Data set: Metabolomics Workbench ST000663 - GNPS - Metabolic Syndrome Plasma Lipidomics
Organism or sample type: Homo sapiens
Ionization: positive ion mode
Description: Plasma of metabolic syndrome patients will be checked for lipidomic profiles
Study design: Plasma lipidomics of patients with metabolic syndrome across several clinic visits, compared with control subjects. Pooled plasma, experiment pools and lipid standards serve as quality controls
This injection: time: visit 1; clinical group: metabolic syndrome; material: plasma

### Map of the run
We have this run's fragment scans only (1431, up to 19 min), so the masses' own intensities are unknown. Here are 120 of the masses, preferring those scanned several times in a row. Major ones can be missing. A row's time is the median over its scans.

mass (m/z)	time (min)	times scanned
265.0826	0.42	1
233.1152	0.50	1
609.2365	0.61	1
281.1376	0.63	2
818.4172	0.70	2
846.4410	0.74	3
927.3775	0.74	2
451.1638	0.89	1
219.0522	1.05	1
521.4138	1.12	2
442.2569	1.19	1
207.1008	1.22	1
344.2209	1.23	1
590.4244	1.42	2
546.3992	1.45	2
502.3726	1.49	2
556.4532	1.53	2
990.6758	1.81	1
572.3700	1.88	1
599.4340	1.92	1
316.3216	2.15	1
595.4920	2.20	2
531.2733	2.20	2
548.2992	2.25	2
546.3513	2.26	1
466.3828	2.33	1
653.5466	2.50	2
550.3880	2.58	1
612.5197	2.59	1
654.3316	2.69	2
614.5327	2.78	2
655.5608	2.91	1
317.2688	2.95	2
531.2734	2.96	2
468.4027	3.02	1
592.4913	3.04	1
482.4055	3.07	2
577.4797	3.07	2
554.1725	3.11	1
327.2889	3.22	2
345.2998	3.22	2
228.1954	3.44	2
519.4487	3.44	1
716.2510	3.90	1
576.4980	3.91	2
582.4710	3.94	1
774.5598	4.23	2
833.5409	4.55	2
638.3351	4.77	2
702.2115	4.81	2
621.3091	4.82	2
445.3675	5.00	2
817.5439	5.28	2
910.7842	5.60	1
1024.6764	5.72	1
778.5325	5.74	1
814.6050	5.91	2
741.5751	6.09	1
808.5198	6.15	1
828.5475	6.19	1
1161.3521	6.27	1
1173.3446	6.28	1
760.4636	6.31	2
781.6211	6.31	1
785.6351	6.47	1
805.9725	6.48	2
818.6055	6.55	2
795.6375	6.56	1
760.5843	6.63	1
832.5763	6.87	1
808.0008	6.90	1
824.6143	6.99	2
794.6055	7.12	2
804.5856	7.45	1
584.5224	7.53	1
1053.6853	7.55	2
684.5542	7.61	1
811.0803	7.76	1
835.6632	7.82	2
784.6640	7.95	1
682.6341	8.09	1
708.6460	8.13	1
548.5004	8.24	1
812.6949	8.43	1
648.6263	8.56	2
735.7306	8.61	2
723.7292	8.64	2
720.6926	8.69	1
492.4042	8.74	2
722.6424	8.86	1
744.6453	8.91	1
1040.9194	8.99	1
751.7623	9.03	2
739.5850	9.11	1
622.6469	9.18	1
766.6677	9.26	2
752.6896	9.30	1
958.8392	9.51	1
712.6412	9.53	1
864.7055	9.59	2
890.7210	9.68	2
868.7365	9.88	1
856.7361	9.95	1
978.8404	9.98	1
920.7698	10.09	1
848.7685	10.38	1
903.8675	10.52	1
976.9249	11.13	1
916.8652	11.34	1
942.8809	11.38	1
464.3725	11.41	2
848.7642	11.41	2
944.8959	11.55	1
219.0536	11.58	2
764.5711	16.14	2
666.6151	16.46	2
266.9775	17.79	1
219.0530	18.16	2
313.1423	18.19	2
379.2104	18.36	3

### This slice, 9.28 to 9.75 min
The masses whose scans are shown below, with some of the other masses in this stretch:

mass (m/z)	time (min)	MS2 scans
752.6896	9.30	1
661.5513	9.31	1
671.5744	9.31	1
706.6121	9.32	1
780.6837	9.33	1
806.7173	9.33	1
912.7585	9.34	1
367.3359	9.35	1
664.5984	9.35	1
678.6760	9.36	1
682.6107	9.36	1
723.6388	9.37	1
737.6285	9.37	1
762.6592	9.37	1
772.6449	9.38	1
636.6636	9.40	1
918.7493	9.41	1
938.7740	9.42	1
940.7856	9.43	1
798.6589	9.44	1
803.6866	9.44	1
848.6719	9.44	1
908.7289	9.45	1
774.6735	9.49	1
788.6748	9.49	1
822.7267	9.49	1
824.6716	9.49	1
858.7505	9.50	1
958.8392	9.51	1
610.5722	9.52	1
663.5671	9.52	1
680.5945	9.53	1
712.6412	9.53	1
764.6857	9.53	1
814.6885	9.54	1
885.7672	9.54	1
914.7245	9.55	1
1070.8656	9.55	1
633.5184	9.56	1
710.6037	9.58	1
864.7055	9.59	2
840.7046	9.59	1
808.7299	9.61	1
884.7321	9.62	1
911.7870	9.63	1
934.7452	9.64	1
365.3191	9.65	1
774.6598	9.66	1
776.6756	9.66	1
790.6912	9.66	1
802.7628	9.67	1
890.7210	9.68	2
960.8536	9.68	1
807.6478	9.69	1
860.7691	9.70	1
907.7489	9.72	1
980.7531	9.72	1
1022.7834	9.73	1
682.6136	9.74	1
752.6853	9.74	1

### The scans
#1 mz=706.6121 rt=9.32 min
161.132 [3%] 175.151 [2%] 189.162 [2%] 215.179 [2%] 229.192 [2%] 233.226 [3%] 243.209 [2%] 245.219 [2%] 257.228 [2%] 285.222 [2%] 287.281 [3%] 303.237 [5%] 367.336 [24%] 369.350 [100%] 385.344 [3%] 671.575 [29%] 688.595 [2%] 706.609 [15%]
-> Ion formula probably C47H80NO3+. This ion alone may not settle the call.

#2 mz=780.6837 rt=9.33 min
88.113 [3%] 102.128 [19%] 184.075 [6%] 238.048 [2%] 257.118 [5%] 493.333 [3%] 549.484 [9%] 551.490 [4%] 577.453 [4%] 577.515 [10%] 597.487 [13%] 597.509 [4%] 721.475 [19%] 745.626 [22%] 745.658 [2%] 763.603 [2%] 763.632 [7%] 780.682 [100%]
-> Small ions: 102.128 C6H16N+, 88.113 C5H14N+. No confident formula. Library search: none.

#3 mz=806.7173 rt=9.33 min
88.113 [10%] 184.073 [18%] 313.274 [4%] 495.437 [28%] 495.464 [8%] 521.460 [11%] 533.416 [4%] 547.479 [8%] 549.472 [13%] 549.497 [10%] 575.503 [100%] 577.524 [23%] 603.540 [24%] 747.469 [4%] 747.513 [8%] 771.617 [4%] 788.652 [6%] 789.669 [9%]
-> The ion is C50H96NO6+. Estimated probability 0.98. Class: Glycerolipids.
Peaks: 313.274 C19H37O3+; 521.460 C33H61O4+; 575.503 C37H67O4+; 603.540 C39H71O4+

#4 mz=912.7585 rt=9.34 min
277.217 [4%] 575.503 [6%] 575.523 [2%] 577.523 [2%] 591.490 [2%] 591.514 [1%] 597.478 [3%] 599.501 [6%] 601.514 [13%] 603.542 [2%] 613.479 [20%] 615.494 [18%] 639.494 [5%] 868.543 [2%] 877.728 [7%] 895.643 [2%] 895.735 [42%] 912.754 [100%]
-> Level 3: C57H98O7 | [M+NH4]+ | TG 54:6;O or isomer. Class: triacylglycerol.
Peaks: 277.217 C18H29O2+; 895.735 C57H99O7+ loss of NH3

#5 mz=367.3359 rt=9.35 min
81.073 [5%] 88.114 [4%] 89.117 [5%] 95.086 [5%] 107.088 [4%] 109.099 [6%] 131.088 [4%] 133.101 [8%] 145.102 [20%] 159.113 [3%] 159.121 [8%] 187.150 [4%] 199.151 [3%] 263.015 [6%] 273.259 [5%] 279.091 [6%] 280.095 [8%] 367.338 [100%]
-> The ion is C27H43+.

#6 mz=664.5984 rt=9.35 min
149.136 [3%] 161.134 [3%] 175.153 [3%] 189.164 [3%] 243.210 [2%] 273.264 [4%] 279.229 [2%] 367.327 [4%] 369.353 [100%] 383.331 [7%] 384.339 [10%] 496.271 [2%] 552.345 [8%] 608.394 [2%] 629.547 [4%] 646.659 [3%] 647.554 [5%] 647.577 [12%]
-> Fragments are those of a cholesteryl ester. Mass fits CE 18:3, C45H74O2, as [M+NH4]+.
Peaks: 369.353 C27H45+; 383.331 C27H43O+; 384.339 C27H44O+•; 647.577 C45H75O2+ loss of NH3

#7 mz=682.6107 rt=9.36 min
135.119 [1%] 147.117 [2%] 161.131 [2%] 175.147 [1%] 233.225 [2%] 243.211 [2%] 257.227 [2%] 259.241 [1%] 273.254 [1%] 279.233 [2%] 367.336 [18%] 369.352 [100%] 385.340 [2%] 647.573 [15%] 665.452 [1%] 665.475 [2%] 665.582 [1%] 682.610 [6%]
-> Lipid CE 18:2;O (C45H76O3, [M+NH4]+); chains and positions are not fixed. Estimated probability 0.96.
Peaks: 367.336 C27H43+; 369.352 C27H45+; 682.610 C45H80NO3+ (precursor)

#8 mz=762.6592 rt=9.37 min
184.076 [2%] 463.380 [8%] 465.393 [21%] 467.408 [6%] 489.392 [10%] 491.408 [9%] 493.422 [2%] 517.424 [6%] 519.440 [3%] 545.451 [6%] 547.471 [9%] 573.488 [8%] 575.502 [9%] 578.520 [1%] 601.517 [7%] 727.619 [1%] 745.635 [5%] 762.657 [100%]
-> Level 3: TG 44:3 | C47H84O6 | [M+NH4]+.
Peaks: 463.380 C29H51O4+; 465.393 C29H53O4+; 467.408 C29H55O4+; 489.392 C31H53O4+; 491.408 C31H55O4+; 517.424 C33H57O4+; 519.440 C33H59O4+; 547.471 C35H63O4+; 573.488 C37H65O4+ loss of C10H23NO2; 575.502 C37H67O4+ loss of C10H21NO2; 601.517 C39H69O4+ loss of C8H19NO2; 745.635 C47H85O6+ loss of NH3; 762.657 C47H88NO6+ (precursor)

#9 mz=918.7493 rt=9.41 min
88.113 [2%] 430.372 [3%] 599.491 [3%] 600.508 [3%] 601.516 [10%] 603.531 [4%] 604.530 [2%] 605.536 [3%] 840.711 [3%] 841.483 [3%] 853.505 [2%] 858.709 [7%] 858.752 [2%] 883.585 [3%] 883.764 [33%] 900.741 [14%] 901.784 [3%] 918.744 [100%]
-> Mass differences fit H2O to 900.741. Small ions: 88.113 C5H14N+. No confident formula. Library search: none.

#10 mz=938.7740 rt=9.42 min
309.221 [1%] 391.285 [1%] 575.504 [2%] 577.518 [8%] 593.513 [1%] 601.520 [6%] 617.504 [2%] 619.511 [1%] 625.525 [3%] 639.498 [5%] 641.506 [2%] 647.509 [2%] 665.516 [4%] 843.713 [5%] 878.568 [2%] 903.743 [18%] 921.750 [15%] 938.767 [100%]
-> Mass differences fit NH3 to 921.750, H2O + NH3 to 903.743. No confident formula. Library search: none.

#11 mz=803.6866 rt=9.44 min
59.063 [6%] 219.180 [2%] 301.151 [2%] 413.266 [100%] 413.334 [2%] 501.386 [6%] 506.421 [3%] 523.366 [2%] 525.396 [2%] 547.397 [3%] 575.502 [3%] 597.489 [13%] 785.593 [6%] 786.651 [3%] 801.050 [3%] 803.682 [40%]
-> The ion is C49H91N2O6+. This ion alone may not settle the call. Estimated probability 0.93.
Peaks: 413.266 C21H37N2O6+; 597.489 C34H65N2O6+; 803.682 C49H91N2O6+ (precursor)

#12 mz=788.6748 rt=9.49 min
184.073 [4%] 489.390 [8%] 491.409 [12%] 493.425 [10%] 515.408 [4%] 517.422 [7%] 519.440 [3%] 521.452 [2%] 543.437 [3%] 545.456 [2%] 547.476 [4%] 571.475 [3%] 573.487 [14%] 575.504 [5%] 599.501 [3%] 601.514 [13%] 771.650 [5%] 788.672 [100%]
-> Level 3: TG 46:4 | C49H86O6 | [M+NH4]+.
Peaks: 491.409 C31H55O4+; 493.425 C31H57O4+; 515.408 C33H55O4+; 519.440 C33H59O4+; 545.456 C35H61O4+; 547.476 C35H63O4+; 571.475 C37H63O4+; 573.487 C37H65O4+; 575.504 C37H67O4+; 599.501 C39H67O4+ loss of C10H23NO2; 771.650 C49H87O6+ loss of NH3; 788.672 C49H90NO6+ (precursor)

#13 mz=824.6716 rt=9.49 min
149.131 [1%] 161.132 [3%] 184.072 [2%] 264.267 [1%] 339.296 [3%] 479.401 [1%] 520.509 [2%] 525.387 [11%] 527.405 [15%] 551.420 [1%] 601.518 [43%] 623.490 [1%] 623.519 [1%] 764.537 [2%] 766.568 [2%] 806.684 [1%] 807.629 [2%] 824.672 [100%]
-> Ion formula probably C52H90NO6+.
Peaks: 520.509 C34H66NO2+; 601.518 C39H69O4+; 824.672 C52H90NO6+ (precursor)

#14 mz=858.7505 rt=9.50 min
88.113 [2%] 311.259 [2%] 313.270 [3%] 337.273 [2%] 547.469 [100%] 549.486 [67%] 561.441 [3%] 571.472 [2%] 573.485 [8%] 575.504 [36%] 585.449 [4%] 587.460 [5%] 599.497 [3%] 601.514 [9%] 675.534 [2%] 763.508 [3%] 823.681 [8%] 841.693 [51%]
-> [M+NH4]+ of TG 51:4, C54H96O6 (rule-based lipid annotation).
Peaks: 549.486 C35H65O4+; 575.504 C37H67O4+

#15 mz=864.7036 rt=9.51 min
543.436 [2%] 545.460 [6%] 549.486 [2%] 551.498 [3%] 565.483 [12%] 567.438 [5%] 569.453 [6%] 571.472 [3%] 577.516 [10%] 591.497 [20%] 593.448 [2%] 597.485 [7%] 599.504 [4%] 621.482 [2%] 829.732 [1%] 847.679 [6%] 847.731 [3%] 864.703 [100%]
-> Lipid: TG 52:8 (C55H90O6, [M+NH4]+).
Peaks: 545.460 C35H61O4+; 549.486 C35H65O4+; 565.483 C35H65O5+; 571.472 C37H63O4+; 591.497 C37H67O5+; 597.485 C39H65O4+; 599.504 C39H67O4+; 847.679 C55H91O6+ loss of NH3; 864.703 C55H94NO6+ (precursor)

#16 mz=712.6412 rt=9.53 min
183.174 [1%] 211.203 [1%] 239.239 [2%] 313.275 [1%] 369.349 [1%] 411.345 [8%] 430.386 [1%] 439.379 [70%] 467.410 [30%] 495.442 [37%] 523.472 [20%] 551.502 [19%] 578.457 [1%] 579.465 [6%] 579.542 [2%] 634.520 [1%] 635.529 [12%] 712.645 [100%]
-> [M+NH4]+ of TG 40:0, C43H82O6 (rule-based lipid annotation).
Peaks: 439.379 C27H51O4+; 467.410 C29H55O4+; 495.442 C31H59O4+; 523.472 C33H63O4+ loss of C10H23NO2; 551.502 C35H67O4+ loss of C8H19NO2; 712.645 C43H86NO6+ (precursor)

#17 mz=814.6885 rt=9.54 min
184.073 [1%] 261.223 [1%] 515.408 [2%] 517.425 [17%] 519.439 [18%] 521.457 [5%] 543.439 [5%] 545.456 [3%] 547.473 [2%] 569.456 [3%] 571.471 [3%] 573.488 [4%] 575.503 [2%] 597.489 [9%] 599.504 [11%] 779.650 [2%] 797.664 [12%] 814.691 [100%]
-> Level 3: TG 48:5 | C51H88O6 | [M+NH4]+.
Peaks: 261.223 C18H29O+; 515.408 C33H55O4+; 517.425 C33H57O4+; 519.439 C33H59O4+; 521.457 C33H61O4+; 543.439 C35H59O4+; 545.456 C35H61O4+; 547.473 C35H63O4+; 569.456 C37H61O4+; 571.471 C37H63O4+; 573.488 C37H65O4+; 575.503 C37H67O4+; 597.489 C39H65O4+; 599.504 C39H67O4+; 797.664 C51H89O6+ loss of NH3; 814.691 C51H92NO6+ (precursor)

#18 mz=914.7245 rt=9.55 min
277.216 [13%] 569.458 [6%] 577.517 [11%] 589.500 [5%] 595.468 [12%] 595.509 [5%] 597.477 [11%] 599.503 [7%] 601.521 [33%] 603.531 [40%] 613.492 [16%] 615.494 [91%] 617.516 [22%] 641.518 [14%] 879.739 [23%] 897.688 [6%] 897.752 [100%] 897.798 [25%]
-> Ion formula probably C59H96NO6+. This scan alone may not settle the call.

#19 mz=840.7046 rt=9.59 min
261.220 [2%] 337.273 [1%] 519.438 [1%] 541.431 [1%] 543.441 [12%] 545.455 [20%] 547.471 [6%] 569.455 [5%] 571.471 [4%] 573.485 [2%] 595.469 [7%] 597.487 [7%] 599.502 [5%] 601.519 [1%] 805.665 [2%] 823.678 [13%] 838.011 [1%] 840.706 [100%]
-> Level 3: TG 50:6 | C53H90O6 | [M+NH4]+.
Peaks: 261.220 C18H29O+; 337.273 C21H37O3+; 543.441 C35H59O4+; 545.455 C35H61O4+; 547.471 C35H63O4+; 569.455 C37H61O4+; 571.471 C37H63O4+; 597.487 C39H65O4+; 599.502 C39H67O4+; 601.519 C39H69O4+; 823.678 C53H91O6+ loss of NH3; 840.706 C53H94NO6+ (precursor)

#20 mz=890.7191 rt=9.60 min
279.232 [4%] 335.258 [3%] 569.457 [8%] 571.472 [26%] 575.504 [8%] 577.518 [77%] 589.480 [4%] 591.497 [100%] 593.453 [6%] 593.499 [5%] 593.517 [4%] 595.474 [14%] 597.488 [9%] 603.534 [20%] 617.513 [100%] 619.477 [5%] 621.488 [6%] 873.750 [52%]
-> Ion formula probably C57H96NO6+.
Peaks: 279.232 C18H31O2+; 569.457 C37H61O4+; 571.472 C37H63O4+; 575.504 C37H67O4+; 577.518 C37H69O4+; 591.497 C37H67O5+; 595.474 C39H63O4+; 597.488 C39H65O4+; 603.534 C39H71O4+; 617.513 C39H69O5+; 619.477 C41H63O4+; 621.488 C41H65O4+

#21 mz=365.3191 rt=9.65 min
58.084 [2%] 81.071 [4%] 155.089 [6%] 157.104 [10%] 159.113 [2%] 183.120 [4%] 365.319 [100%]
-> Ion formula probably C27H41+.

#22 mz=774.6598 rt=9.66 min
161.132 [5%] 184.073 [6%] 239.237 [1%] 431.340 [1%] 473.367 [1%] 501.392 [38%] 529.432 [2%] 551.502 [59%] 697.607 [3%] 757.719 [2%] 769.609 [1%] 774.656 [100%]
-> No confident formula. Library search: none. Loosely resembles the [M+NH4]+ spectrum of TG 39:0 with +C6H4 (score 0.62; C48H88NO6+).

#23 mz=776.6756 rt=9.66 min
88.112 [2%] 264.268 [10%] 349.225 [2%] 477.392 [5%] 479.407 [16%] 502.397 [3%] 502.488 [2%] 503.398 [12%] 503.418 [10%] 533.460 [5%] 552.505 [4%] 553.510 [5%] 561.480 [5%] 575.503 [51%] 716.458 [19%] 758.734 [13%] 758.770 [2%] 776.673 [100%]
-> The ion is C48H90NO6+. Estimated probability 0.94. Class: Glycerolipids.
Peaks: 264.268 C18H34N+; 477.392 C30H53O4+; 502.488 C30H64NO4+; 503.398 C31H53NO4+•; 533.460 C34H61O4+; 575.503 C37H67O4+; 776.673 C48H90NO6+ (precursor)

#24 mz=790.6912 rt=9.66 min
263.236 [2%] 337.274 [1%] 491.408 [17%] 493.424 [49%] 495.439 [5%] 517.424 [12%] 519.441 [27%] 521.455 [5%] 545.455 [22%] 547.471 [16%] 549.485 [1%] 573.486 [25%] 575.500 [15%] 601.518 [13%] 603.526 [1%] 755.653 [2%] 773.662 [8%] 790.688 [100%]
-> Level 3: TG 46:3 | C49H88O6 | [M+NH4]+.
Peaks: 491.408 C31H55O4+; 493.424 C31H57O4+; 495.439 C31H59O4+; 517.424 C33H57O4+; 519.441 C33H59O4+; 521.455 C33H61O4+; 545.455 C35H61O4+; 547.471 C35H63O4+; 573.486 C37H65O4+; 601.518 C39H69O4+ loss of C10H23NO2; 790.688 C49H92NO6+ (precursor)

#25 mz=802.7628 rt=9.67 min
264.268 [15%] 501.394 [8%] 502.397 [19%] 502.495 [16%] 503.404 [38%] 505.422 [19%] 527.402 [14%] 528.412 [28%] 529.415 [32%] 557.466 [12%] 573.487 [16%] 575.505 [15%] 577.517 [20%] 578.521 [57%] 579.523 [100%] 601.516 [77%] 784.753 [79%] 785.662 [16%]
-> Ion formula probably C52H100NO4+. This scan alone may not settle the call.

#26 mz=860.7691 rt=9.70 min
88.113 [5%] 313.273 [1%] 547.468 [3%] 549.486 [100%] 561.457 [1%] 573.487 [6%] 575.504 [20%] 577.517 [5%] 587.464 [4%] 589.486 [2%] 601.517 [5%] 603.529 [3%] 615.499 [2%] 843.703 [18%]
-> Ion C54H102NO6+, likely [M+NH4]+ of C54H98O6; structure open. Estimated probability 0.95. Class: Glycerolipids.
Peaks: 549.486 C35H65O4+; 573.487 C37H65O4+; 575.504 C37H67O4+; 577.517 C37H69O4+; 601.517 C39H69O4+

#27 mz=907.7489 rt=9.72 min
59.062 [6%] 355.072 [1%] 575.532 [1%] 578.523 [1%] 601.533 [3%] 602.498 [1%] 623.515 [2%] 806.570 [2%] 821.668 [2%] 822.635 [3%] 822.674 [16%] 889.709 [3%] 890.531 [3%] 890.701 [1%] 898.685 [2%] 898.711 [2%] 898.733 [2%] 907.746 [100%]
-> Ion formula probably C57H99N2O6+. This ion alone may not settle the call.

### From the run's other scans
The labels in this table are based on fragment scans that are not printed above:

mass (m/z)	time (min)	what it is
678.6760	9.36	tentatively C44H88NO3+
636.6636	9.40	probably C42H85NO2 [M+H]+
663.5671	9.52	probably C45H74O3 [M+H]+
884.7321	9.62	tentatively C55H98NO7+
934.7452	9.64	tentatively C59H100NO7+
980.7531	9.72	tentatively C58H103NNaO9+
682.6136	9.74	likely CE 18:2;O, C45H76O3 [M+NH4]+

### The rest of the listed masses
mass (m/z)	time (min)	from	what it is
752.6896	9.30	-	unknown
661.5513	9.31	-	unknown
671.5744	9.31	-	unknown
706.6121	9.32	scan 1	tentatively C47H80NO3+
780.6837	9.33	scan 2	unknown
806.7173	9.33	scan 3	C50H96NO6+
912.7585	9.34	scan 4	tentatively TG 54:6;O or an isomer, C57H98O7 [M+NH4]+
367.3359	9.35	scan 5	probably C27H43+
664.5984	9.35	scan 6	CE 18:3, C45H74O2 [M+NH4]+
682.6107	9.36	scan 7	CE 18:2;O, C45H76O3 [M+NH4]+
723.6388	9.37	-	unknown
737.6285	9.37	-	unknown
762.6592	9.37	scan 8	TG 44:3, C47H84O6 [M+NH4]+
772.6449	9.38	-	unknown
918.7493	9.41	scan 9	unknown
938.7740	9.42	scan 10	unknown
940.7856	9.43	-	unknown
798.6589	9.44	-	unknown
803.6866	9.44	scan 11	probably C49H91N2O6+
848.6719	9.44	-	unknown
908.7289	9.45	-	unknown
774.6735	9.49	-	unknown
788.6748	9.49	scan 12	TG 46:4, C49H86O6 [M+NH4]+
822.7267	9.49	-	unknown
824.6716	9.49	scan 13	tentatively C52H90NO6+
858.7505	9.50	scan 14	TG 51:4, C54H96O6 [M+NH4]+
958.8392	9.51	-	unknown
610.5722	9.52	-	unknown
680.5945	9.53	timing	probably [M+NH4]+ of the molecule that gives 663.5671 (C45H74O3)
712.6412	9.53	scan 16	TG 40:0, C43H82O6 [M+NH4]+
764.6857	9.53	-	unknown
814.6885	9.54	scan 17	TG 48:5, C51H88O6 [M+NH4]+
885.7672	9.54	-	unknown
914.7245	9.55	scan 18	tentatively C59H96NO6+
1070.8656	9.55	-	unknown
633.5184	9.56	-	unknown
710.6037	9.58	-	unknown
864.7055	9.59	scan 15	TG 52:8, C55H90O6 [M+NH4]+
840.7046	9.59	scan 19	TG 50:6, C53H90O6 [M+NH4]+
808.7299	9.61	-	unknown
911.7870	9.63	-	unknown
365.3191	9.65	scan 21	tentatively C27H41+
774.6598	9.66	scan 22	unknown
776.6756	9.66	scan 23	C48H90NO6+
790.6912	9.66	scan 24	TG 46:3, C49H88O6 [M+NH4]+
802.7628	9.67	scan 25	tentatively C52H100NO4+
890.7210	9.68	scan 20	tentatively C57H96NO6+
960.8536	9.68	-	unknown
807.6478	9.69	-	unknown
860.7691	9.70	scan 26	probably C54H98O6 [M+NH4]+
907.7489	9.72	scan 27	tentatively C57H99N2O6+
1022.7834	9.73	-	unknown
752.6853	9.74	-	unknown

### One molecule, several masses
- At 9.52 min, 2 masses probably come from one molecule, C45H74O3: 663.5671 [M+H]+ and 680.5945 [M+NH4]+.